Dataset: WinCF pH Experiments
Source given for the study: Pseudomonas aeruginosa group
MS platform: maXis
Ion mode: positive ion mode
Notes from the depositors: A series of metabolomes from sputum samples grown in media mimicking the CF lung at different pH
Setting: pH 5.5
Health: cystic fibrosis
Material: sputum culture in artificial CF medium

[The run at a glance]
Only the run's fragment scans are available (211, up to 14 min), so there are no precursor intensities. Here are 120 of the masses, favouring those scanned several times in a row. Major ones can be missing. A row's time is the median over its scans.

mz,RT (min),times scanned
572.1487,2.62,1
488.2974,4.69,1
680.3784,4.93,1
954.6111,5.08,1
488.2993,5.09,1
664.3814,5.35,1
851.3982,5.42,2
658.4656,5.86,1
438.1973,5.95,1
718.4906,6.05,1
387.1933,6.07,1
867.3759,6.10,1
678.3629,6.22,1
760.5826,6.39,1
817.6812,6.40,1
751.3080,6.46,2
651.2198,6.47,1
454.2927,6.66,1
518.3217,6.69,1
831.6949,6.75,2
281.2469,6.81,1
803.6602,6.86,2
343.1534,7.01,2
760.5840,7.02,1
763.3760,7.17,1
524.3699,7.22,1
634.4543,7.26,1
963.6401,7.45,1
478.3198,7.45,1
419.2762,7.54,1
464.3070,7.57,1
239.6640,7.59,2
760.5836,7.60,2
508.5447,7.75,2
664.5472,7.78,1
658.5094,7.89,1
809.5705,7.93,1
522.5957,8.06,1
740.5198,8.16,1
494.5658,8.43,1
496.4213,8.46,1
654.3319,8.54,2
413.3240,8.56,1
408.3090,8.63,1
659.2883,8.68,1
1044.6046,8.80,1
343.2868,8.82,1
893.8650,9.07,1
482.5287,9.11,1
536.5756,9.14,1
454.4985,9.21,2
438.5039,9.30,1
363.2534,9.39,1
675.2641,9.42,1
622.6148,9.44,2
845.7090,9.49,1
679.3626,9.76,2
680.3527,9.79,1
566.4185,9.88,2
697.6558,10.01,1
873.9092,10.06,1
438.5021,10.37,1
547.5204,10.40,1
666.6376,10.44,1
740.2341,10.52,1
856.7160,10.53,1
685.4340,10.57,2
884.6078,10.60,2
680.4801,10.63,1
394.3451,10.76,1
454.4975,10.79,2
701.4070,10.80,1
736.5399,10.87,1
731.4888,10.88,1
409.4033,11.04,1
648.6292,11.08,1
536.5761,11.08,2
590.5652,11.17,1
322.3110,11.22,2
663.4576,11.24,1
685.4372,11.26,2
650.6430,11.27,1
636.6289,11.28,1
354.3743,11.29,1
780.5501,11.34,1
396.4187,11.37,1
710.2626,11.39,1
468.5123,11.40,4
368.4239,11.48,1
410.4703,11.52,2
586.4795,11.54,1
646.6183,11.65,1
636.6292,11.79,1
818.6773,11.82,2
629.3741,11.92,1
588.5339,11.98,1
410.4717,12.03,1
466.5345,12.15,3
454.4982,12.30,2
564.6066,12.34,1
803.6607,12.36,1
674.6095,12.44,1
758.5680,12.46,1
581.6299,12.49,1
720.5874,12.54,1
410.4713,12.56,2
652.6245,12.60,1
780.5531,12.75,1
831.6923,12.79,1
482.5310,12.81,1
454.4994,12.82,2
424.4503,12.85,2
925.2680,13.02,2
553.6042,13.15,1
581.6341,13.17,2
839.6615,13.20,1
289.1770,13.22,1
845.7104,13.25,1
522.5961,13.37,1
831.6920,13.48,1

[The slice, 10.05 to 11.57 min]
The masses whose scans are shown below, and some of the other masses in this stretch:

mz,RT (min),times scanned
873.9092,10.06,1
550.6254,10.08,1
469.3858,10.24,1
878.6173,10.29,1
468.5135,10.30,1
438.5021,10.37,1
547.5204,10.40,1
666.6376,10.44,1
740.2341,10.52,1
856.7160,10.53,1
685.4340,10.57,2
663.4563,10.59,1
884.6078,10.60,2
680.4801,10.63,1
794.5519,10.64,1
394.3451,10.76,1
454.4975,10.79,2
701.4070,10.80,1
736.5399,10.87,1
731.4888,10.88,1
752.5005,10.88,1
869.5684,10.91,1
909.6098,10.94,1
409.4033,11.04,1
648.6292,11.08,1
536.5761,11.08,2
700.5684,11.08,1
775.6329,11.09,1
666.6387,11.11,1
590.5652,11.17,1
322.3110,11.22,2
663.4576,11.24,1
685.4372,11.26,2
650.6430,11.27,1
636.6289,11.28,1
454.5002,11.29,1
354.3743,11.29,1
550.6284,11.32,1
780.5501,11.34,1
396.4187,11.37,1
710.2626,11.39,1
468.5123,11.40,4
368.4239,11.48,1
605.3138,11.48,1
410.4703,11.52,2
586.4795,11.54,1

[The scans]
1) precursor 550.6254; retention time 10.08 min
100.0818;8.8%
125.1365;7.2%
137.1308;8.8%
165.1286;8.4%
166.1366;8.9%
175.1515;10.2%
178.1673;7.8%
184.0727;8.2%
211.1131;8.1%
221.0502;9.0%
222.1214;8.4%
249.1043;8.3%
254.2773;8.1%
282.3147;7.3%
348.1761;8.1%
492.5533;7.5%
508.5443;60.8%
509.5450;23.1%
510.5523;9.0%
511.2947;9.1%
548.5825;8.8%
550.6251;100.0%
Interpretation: Best ion formula, uncertain: C38H80N+. A better scan would help confirm this.

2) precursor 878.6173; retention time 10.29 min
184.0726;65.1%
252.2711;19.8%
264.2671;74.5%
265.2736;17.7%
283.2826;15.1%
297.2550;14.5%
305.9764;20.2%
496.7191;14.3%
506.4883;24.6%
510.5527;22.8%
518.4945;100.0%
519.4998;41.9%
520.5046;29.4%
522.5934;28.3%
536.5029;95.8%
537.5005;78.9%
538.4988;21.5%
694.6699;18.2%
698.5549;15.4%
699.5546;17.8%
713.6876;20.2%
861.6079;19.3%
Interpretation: Neutral losses: C6H12O6 to 698.5549. No confident formula. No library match.

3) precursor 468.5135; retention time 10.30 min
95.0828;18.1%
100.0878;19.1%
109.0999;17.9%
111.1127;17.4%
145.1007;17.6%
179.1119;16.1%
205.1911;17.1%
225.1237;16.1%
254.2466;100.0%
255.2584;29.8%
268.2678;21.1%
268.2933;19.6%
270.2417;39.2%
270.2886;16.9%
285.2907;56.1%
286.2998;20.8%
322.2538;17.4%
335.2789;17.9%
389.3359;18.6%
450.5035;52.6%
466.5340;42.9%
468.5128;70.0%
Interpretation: Best ion formula, uncertain: C31H66NO+. Some main peaks are unassigned, so the spectrum may be mixed.

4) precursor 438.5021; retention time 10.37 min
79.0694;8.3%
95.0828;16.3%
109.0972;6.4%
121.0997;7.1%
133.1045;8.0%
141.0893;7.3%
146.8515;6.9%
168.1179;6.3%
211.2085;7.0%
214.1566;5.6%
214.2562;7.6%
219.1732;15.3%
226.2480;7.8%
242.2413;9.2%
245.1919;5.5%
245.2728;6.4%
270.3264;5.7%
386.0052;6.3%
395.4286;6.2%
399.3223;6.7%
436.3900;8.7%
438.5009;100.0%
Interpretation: Best ion formula, uncertain: C30H64N+. A better scan would help confirm this.

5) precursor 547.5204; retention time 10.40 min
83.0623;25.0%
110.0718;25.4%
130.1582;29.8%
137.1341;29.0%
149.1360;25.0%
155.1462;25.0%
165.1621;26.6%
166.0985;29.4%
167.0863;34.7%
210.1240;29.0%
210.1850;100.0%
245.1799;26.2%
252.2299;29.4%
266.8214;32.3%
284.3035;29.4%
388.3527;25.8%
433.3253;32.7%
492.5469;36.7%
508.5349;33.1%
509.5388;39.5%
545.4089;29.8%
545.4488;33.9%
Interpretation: Fragments with one fitting formula: 130.1582 C8H20N+. No confident formula. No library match.

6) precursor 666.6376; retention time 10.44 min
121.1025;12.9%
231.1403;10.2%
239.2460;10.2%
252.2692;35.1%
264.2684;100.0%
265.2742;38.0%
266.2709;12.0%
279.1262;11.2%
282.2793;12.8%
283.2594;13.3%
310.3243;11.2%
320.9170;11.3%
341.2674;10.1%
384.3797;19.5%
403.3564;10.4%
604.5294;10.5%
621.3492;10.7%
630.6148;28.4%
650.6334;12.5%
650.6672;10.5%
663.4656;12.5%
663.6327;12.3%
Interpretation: Probably Cer 42:1;O3, C42H83NO4, as [M+H]+.

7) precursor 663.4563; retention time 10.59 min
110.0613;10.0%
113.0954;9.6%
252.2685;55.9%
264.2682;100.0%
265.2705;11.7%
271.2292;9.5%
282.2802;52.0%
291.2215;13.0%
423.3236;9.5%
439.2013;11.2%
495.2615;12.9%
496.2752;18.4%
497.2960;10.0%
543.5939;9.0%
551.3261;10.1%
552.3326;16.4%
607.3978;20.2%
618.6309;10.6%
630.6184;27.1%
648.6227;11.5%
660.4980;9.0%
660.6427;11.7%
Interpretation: Composition C42H64O4P+; not identified further. A better scan would help confirm this. Some main peaks are unassigned, so the spectrum may be mixed.

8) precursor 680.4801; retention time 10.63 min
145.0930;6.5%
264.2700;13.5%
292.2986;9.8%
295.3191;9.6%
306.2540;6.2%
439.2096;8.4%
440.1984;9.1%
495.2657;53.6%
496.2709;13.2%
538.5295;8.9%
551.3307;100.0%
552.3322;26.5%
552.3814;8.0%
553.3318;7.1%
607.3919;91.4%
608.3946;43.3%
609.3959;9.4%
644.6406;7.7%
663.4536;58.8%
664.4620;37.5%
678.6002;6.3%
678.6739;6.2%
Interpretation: [M+NH4]+ of C42H63O4P, probably Tris(2,4-di-tert-butylphenyl)phosphate, CC(C)(C)c1ccc(OP(=O)(Oc2ccc(C(C)(C)C)cc2C(C)(C)C)Oc2ccc(C(C)(C)C)cc2C(C)(C)C)c(C(C)(C)C)c1. (p = 0.83). Class: Organic phosphoric acids and derivatives.
Chance of each structure for C42H63O4P [M+NH4]+: Tris(2,4-di-tert-butylphenyl)phosphate, CC(C)(C)c1ccc(OP(=O)(Oc2ccc(C(C)(C)C)cc2C(C)(C)C)Oc2ccc(C(C)(C)C)cc2C(C)(C)C)c(C(C)(C)C)c1, p=0.83; not listed, p=0.17
Peak formulas, by exact mass: m/z 264.2700 C18H34N+; m/z 292.2986 C20H38N+; m/z 440.1984 C25H31NO4P+; m/z 495.2657 C30H40O4P+; m/z 551.3307 C34H48O4P+; m/z 607.3919 C38H56O4P+; m/z 663.4536 C42H64O4P+; m/z 664.4620 C42H65O4P+•

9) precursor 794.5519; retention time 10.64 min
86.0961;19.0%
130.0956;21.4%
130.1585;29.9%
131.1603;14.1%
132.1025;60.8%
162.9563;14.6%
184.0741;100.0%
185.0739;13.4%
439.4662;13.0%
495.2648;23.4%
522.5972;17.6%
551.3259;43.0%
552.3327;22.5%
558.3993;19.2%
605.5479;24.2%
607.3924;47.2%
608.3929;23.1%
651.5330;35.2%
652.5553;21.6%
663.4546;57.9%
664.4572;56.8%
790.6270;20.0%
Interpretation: Fragments with one fitting formula: 132.1025 C6H14NO2+, 130.1585 C8H20N+, 86.0961 C5H12N+. No confident formula. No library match.

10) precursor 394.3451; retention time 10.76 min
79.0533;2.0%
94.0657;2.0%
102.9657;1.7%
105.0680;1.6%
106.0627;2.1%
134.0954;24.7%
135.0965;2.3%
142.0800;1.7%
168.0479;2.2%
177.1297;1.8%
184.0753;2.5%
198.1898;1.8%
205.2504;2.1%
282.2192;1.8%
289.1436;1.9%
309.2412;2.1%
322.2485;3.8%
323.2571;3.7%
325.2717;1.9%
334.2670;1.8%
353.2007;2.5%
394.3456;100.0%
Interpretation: Likely formula C28H43N ([M+H]+, ion C28H44N+). (p = 0.74).
Peak formulas, by exact mass: m/z 79.0533 C6H7+; m/z 94.0657 C6H8N+; m/z 134.0954 C9H12N+; m/z 394.3456 C28H44N+ precursor

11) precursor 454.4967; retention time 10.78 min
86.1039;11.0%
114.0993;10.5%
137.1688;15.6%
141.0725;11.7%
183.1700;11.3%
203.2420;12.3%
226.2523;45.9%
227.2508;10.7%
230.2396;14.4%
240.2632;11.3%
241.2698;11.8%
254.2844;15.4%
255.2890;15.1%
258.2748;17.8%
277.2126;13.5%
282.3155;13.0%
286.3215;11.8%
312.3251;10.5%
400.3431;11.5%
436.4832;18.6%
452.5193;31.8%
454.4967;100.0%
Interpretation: Composition C30H64NO+; not identified further. A better scan would help confirm this. Some main peaks are unassigned, so the spectrum may be mixed.

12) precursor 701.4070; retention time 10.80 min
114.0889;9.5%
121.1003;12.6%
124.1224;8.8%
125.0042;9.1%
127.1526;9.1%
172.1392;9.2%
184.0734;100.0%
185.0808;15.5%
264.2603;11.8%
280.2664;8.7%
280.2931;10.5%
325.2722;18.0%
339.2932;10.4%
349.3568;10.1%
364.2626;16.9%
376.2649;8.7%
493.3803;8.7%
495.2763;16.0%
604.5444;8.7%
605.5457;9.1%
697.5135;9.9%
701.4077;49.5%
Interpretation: Fragments with one fitting formula: 121.1003 C9H13+. Candidate ion formulas, none certain: C41H54FN4O5+ 0.33. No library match.

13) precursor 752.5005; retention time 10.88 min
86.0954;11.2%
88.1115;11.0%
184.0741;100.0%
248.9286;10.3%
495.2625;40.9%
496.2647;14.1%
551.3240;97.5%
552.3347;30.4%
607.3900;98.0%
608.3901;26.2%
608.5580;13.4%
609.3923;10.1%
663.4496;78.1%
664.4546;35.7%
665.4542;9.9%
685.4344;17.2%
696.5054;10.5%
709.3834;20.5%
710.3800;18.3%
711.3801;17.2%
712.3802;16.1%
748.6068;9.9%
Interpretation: Fragments with one fitting formula: 88.1115 C5H14N+, 86.0954 C5H12N+. No confident formula. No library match.

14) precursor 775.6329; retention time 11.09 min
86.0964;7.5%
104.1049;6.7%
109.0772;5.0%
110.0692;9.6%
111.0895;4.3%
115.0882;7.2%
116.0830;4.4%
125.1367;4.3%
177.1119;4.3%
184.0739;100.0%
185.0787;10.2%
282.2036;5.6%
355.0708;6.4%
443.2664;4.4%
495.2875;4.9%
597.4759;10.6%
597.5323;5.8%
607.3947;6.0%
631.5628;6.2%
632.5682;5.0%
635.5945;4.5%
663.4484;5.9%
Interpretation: Likely formula C43H87N2O7P ([M+H]+, ion C43H88N2O7P+). (p = 0.83).
Peak formulas, by exact mass: m/z 86.0964 C5H12N+; m/z 635.5945 C41H79O4+

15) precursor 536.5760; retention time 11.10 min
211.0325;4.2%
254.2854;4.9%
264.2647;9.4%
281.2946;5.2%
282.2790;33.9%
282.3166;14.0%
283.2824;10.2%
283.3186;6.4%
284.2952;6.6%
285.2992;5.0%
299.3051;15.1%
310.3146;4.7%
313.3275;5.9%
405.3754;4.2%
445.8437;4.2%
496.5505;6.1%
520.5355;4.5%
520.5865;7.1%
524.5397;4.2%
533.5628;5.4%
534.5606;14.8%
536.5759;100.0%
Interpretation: Best ion formula, uncertain: C36H74NO+.

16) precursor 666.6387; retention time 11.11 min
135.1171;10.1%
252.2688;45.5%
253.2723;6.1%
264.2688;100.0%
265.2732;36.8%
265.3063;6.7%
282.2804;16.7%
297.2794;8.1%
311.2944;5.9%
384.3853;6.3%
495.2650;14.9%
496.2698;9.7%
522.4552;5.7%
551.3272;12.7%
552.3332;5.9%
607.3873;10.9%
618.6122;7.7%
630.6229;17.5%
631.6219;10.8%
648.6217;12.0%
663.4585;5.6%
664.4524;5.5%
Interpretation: Likely formula C42H83NO4 ([M+H]+, ion C42H84NO4+). (p = 0.95). Class: Sphingolipids.
Peak formulas, by exact mass: m/z 135.1171 C10H15+; m/z 252.2688 C17H34N+; m/z 264.2688 C18H34N+; m/z 282.2804 C18H36NO+; m/z 297.2794 C19H37O2+; m/z 311.2944 C20H39O2+; m/z 384.3853 C24H50NO2+

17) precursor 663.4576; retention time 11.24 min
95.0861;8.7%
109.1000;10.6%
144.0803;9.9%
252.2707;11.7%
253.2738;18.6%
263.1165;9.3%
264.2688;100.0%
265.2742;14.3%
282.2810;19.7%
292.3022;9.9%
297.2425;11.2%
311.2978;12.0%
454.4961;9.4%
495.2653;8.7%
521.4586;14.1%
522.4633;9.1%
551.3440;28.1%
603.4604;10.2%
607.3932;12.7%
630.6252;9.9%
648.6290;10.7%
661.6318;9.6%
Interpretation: Composition C42H64O4P+; not identified further. A better scan would help confirm this. Some main peaks are unassigned, so the spectrum may be mixed.

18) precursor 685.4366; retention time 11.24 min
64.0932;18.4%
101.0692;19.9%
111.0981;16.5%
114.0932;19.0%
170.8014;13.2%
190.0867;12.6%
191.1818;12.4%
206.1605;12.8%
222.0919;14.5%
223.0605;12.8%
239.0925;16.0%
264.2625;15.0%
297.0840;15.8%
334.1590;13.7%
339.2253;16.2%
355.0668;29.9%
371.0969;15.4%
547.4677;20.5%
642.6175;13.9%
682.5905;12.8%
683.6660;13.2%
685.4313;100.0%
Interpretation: Best ion formula, uncertain: C42H63NaO4P+. This ion alone may not settle the call.

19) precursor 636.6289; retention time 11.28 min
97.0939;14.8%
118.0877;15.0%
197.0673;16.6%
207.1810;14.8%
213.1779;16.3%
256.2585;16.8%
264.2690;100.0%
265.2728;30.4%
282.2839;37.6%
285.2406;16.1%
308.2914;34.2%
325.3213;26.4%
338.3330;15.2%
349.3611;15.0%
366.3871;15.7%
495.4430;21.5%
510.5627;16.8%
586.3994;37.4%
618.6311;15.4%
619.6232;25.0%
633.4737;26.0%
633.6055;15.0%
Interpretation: Tentatively the lipid Cer 41:1;O2 (C41H81NO3, [M+H]+). Some main peaks are unassigned, so the spectrum may be mixed.

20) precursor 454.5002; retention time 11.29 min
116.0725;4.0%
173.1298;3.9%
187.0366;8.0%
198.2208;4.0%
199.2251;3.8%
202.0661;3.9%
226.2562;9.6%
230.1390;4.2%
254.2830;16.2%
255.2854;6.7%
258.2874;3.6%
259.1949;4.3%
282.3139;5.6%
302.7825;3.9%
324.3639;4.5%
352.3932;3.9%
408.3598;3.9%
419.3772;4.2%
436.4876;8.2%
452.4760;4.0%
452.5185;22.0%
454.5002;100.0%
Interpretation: Composition C30H64NO+; not identified further. A better scan would help confirm this.

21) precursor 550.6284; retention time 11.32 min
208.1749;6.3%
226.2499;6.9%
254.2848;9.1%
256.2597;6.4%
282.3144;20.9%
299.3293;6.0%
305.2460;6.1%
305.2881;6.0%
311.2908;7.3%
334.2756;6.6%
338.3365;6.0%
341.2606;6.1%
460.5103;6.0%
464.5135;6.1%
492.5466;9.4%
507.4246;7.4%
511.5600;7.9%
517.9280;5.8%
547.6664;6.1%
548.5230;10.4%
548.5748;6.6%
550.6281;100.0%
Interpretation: Best ion formula, uncertain: C38H80N+.

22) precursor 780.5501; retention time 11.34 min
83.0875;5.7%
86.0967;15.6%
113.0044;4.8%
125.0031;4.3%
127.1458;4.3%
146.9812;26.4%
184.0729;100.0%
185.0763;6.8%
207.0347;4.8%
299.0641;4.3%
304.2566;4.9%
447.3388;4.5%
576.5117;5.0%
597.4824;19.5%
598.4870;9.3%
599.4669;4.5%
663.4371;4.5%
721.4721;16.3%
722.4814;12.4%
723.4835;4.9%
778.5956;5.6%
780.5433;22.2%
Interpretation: Best ion formula, uncertain: C42H80NNaO8P+. (p = 0.62). Class: Glycerophospholipids.
Peak formulas, by exact mass: m/z 86.0967 C5H12N+; m/z 146.9812 C2H5NaO4P+; m/z 299.0641 C11H17NaO6P+; m/z 663.4371 C36H65NaO7P+; m/z 722.4814 C39H72NaO8P+•; m/z 780.5433 C42H80NNaO8P+ precursor

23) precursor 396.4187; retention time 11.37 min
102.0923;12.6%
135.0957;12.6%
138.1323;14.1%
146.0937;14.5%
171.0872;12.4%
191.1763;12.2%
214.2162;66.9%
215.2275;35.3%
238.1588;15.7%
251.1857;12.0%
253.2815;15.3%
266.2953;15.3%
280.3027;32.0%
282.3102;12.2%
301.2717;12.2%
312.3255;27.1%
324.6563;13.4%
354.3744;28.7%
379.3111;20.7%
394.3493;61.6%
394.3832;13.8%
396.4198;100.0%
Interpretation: Best ion formula, uncertain: C26H54NO+. A better scan would help confirm this. Some main peaks are unassigned, so the spectrum may be mixed.

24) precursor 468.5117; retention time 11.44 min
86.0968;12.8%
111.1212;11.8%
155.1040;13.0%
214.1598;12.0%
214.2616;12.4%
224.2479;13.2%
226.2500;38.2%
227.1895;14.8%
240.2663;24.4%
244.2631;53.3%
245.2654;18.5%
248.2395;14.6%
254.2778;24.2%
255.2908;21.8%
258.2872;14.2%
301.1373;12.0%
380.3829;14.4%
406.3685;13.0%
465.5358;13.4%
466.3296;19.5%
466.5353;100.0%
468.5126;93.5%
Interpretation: Best ion formula, uncertain: C31H66NO+. A better scan would help confirm this. Some main peaks are unassigned, so the spectrum may be mixed.

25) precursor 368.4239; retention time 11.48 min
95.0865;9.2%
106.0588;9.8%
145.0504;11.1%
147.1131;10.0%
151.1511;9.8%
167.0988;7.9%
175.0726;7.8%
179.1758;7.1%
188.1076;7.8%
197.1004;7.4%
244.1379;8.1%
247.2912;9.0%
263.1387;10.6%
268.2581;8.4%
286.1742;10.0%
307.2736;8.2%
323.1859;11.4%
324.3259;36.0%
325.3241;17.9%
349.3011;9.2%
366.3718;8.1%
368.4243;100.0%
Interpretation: Best ion formula, uncertain: C25H54N+. A better scan would help confirm this.

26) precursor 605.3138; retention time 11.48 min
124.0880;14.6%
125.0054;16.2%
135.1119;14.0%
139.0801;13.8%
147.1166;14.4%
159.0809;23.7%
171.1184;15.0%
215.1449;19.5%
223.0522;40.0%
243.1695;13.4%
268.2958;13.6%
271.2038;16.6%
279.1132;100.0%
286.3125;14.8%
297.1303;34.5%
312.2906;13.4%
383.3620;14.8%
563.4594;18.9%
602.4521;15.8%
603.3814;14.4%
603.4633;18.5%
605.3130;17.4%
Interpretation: [M+H]+ of C33H50O6P2; best candidate, uncertain: Bis (2,4-di-tert-butylphenyl) pentaerythritol diphosphite, CC(C)(C)c1ccc(OP2OCC3(CO2)COP(Oc2ccc(C(C)(C)C)cc2C(C)(C)C)OC3)c(C(C)(C)C)c1.

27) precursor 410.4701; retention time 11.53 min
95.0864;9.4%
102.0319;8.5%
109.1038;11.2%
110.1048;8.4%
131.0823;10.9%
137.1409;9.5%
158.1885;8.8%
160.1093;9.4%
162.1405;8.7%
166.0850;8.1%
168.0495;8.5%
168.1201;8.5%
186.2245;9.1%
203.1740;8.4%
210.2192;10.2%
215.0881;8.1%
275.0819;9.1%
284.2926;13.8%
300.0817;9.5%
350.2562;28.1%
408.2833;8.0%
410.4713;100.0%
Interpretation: Best ion formula, uncertain: C28H60N+. A better scan would help confirm this.

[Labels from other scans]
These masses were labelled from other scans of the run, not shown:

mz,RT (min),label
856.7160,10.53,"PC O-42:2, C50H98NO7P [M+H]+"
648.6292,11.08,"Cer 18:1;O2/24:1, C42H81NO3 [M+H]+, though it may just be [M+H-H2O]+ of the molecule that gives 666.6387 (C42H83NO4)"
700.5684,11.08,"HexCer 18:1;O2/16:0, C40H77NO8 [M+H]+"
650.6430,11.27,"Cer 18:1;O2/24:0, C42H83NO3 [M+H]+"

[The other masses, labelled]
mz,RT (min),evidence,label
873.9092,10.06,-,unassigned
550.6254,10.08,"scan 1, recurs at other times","tentatively C38H80N+ (perhaps background, or a peak's tail)"
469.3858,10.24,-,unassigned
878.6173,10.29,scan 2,unassigned
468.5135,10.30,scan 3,tentatively C31H66NO+ (the spectrum may be mixed)
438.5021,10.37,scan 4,tentatively C30H64N+
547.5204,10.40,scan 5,unassigned
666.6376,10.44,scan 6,"likely Cer 42:1;O3, C42H83NO4 [M+H]+"
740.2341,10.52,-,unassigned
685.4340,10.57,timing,"probably [M+Na]+ of the molecule that gives 680.4801 (likely Tris(2,4-di-tert-butylphenyl)phosphate), usually a lab contaminant"
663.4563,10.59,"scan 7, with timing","probably [M+H]+ of the molecule that gives 680.4801 (likely Tris(2,4-di-tert-butylphenyl)phosphate), usually a lab contaminant"
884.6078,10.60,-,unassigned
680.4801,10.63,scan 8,"likely Tris(2,4-di-tert-butylphenyl)phosphate, C42H63O4P [M+NH4]+, usually a lab contaminant"
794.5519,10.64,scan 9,unassigned
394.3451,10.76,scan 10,probably C28H43N [M+H]+
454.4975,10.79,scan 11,probably C30H64NO+ (the spectrum may be mixed)
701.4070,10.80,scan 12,unassigned
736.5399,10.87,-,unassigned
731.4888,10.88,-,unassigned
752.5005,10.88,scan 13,unassigned
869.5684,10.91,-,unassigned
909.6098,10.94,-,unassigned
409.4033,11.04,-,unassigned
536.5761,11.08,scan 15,tentatively C36H74NO+
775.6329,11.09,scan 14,probably C43H87N2O7P [M+H]+
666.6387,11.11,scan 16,probably C42H83NO4 [M+H]+
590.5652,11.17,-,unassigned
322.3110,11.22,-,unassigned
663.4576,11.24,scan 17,probably C42H64O4P+ (the spectrum may be mixed)
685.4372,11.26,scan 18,tentatively C42H63NaO4P+
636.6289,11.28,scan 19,"tentatively Cer 41:1;O2, C41H81NO3 [M+H]+ (the spectrum may be mixed)"
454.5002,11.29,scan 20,probably C30H64NO+
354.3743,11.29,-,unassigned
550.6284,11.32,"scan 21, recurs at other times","tentatively C38H80N+ (perhaps background, or a peak's tail)"
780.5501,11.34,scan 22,tentatively C42H80NNaO8P+
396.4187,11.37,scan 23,tentatively C26H54NO+ (the spectrum may be mixed)
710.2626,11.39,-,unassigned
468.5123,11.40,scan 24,tentatively C31H66NO+ (the spectrum may be mixed)
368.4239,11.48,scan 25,tentatively C25H54N+
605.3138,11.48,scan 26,"tentatively Bis (2,4-di-tert-butylphenyl) pentaerythritol diphosphite, C33H50O6P2 [M+H]+, usually a lab contaminant"
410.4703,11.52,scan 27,tentatively C28H60N+
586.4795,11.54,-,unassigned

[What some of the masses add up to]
- At 10.63 min, 3 masses probably come from one molecule, likely Tris(2,4-di-tert-butylphenyl)phosphate (C42H63O4P), usually a lab contaminant: 680.4801 [M+NH4]+, 663.4563 [M+H]+ and 685.4340 [M+Na]+.